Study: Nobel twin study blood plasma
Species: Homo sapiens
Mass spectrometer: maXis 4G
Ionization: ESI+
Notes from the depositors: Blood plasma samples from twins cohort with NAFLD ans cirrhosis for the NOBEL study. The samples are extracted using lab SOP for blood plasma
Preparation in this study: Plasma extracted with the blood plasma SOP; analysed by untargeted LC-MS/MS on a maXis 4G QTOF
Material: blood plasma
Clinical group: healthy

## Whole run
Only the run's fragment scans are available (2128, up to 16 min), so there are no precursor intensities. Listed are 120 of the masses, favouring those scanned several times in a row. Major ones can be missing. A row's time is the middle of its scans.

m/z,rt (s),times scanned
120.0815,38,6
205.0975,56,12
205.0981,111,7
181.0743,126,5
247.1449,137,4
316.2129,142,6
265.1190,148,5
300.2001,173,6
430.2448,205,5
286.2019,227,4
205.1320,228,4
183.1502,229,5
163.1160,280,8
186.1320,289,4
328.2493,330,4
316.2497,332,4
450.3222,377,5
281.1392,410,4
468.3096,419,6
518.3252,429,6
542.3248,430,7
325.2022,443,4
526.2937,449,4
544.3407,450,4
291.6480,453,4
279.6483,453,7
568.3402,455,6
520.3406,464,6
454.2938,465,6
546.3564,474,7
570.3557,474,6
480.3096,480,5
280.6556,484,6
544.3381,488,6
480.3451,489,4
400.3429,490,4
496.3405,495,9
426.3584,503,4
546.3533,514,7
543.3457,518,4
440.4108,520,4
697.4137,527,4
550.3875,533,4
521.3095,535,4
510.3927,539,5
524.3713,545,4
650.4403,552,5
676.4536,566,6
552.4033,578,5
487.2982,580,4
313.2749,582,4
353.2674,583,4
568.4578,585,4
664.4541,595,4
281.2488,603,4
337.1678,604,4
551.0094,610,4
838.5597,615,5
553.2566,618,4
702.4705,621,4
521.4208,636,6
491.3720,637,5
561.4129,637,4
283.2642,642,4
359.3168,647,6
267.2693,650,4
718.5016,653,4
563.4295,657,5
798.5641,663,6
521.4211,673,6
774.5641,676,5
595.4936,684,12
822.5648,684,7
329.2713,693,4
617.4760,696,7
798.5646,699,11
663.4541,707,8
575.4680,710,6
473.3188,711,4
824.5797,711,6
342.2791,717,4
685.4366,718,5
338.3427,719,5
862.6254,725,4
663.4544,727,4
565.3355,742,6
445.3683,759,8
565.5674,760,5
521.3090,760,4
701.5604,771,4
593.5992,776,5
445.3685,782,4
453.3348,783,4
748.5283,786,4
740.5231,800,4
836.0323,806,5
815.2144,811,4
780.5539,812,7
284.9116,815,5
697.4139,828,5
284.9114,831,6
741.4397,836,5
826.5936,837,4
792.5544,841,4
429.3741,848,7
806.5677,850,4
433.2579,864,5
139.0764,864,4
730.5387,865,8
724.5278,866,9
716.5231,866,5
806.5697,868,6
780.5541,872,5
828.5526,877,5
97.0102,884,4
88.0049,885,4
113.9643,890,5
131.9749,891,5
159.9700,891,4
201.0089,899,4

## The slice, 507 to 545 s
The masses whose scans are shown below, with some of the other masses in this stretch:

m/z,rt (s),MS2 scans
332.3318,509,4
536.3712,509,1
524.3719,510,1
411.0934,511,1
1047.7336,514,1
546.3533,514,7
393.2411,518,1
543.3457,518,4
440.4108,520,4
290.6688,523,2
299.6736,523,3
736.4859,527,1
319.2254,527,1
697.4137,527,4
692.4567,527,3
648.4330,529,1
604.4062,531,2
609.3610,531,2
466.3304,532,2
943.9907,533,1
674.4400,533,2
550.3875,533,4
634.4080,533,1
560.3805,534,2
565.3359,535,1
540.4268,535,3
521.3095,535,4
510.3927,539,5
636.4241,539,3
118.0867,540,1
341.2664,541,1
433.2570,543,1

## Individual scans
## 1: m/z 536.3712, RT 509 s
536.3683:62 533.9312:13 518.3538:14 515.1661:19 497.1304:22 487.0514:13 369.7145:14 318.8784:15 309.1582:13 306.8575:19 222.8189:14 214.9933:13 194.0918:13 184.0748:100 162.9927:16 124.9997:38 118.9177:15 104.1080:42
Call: Fragments are those of a lysophosphatidylcholine. Mass fits LPC 19:1, C27H54NO7P, as [M+H]+.

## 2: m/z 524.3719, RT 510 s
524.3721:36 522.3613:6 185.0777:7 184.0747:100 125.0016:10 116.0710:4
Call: Composition C26H55NO7P+; not identified further. Likely class: Glycerophospholipids. A better scan would help confirm this.

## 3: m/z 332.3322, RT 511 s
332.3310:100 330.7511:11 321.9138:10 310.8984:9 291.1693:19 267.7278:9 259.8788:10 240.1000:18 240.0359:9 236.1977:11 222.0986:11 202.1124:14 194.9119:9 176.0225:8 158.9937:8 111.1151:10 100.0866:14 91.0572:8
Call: Tentative composition C23H42N+. A better scan would help confirm this. Some main peaks are unassigned, so the spectrum may be mixed.

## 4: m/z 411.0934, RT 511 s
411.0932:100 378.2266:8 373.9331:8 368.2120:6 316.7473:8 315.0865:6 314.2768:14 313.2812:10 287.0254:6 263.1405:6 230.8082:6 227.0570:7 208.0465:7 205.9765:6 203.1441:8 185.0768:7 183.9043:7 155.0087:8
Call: Tentative composition C20H15F3N2NaO3+. This ion alone may not settle the call.

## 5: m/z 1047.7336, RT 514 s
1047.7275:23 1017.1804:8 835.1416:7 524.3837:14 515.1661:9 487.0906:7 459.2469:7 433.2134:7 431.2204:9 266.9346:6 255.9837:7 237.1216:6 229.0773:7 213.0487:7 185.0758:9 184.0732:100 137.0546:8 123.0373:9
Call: Tentatively the lipid LPC 18:0 (C26H54NO7P, [2M+H]+). This ion alone may not settle the call.

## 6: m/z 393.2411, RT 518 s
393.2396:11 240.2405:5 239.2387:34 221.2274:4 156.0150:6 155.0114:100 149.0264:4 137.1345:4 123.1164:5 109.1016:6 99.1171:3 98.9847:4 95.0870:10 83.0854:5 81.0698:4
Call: Tentative composition C19H38O6P+. Likely class: Glycerophospholipids.
Structure candidates for C19H37O6P [M+H]+, most likely first: CPA(16:0/0:0), CCCCCCCCCCCCCCCC(=O)OCC1COP(=O)(O)O1 (0.44); none of these (0.56)

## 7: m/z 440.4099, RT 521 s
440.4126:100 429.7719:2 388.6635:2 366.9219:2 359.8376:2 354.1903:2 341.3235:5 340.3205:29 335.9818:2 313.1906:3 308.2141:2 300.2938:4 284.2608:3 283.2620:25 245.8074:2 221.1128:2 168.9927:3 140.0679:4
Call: Tentative composition C27H54NO3+.

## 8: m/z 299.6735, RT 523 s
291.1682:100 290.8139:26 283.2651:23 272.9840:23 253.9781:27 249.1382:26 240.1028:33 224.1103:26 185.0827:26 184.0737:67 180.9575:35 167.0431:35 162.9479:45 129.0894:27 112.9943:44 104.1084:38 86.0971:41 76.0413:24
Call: Small ions: 86.0971 C5H12N+.

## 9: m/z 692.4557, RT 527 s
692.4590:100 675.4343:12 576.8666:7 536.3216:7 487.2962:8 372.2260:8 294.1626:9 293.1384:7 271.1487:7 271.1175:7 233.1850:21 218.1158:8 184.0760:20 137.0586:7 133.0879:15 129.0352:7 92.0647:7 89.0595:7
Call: Mass differences fit NH3 to 675.4343. Small ions: 89.0595 C4H9O2+.

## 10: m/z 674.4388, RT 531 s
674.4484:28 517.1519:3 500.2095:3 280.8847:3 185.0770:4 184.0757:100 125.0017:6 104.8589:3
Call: Tentative composition C35H65NO9P+. Likely class: Glycerophospholipids. A better scan would help confirm this.

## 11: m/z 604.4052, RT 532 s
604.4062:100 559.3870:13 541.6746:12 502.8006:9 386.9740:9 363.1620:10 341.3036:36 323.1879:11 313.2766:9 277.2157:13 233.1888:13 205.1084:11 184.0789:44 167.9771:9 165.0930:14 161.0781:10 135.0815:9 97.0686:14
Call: Mass differences fit CH3NO to 559.3870. Small ions: 135.0815 C9H11O+.

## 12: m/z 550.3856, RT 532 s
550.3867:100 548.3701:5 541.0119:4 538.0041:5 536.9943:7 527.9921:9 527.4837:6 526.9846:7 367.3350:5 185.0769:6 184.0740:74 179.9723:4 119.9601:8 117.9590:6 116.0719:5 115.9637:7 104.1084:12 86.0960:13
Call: Fragments are those of a lysophosphatidylcholine. Mass fits LPC 20:1, C28H56NO7P, as [M+H]+.

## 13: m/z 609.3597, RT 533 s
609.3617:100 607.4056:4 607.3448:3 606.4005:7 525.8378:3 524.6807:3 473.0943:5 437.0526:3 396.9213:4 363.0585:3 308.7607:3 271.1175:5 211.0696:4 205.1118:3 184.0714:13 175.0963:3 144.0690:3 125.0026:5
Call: No annotation.

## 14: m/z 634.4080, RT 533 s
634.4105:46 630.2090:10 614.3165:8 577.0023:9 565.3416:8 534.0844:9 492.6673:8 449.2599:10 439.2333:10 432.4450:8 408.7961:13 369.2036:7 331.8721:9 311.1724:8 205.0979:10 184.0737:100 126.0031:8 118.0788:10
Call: Tentative composition C32H61NO9P+. Likely class: Glycerophospholipids.

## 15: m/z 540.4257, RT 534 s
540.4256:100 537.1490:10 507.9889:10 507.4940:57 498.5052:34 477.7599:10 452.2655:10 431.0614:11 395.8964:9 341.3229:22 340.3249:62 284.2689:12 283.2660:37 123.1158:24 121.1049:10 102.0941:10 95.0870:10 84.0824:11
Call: Tentative composition C31H58NO6+. A better scan would help confirm this. Some main peaks are unassigned, so the spectrum may be mixed.

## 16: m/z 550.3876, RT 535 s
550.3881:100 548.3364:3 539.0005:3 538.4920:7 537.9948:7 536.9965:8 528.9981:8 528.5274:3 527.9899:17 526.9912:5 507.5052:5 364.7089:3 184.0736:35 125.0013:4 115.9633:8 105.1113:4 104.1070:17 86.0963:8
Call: Fragments are those of a lysophosphatidylcholine. Mass fits LPC 20:1, C28H56NO7P, as [M+H]+. Double-bond position and branching are not determined.

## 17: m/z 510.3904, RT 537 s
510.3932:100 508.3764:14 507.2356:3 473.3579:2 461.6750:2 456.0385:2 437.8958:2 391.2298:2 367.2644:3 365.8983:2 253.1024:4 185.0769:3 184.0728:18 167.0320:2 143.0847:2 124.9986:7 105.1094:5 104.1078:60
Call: Tentatively the lipid LPC O-18:0 (C26H56NO6P, [M+H]+).

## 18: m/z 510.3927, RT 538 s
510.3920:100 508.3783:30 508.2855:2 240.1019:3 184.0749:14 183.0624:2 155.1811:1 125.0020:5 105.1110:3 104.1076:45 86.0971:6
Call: C26H57NO6P+; most likely C26H56NO6P as [M+H]+. No structure assigned. Likely class: Glycerophospholipids.

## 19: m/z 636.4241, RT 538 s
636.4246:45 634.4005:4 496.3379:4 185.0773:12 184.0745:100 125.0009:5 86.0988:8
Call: C32H63NO9P+; most likely C32H62NO9P as [M+H]+. No structure assigned. Likely class: Glycerophospholipids.

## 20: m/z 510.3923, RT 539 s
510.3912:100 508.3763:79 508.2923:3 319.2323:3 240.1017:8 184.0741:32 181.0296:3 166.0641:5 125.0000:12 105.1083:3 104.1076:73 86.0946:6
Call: Composition C26H57NO6P+; not identified further. Likely class: Glycerophospholipids.

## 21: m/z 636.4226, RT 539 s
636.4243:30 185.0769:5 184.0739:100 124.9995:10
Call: C32H63NO9P+; most likely C32H62NO9P as [M+H]+. No structure assigned. Likely class: Glycerophospholipids.

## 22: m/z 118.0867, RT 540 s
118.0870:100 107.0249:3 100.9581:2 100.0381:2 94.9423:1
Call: Tentative composition C5H12NO2+.

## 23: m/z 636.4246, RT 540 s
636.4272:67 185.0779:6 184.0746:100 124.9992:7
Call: Tentatively the lipid PC 24:1;O (C32H62NO9P, [M+H]+). A better scan would help confirm this.

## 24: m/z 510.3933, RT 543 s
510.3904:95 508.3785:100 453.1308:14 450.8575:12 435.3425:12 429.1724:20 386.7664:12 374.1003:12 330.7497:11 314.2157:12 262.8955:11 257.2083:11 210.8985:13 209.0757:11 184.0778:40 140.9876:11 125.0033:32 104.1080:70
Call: Small ions: 104.1080 C5H14NO+.

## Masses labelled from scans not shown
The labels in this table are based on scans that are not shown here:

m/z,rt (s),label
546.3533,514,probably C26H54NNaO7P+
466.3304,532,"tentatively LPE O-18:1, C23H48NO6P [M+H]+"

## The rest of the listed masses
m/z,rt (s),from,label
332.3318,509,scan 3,tentatively C23H42N+ (the spectrum may be mixed)
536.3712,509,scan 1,"LPC 19:1, C27H54NO7P [M+H]+"
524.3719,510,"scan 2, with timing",probably [M+H]+ of the molecule that gives 1047.7336 (tentatively LPC 18:0)
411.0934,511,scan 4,tentatively C20H15F3N2NaO3+
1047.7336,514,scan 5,"tentatively LPC 18:0, C26H54NO7P [2M+H]+"
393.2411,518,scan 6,tentatively C19H38O6P+
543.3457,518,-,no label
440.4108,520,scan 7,tentatively C27H54NO3+
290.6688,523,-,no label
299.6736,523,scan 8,no label
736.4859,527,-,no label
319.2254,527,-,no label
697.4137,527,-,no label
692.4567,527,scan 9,no label
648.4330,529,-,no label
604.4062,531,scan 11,no label
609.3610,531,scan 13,no label
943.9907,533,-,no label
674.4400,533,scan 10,tentatively C35H65NO9P+
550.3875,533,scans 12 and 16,"LPC 20:1, C28H56NO7P [M+H]+"
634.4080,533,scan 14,tentatively C32H61NO9P+
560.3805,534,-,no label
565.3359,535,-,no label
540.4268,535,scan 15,tentatively C31H58NO6+ (the spectrum may be mixed)
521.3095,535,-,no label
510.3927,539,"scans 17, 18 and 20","tentatively LPC O-18:0, C26H56NO6P [M+H]+"
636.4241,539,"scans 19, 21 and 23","tentatively PC 24:1;O, C32H62NO9P [M+H]+"
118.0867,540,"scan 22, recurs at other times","tentatively C5H12NO2+ (perhaps background, or a peak's tail)"
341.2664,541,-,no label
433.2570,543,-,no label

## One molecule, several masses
- At 514 s, 2 masses probably come from one molecule, tentatively LPC 18:0 (C26H54NO7P): 1047.7336 [2M+H]+ and 524.3719 [M+H]+.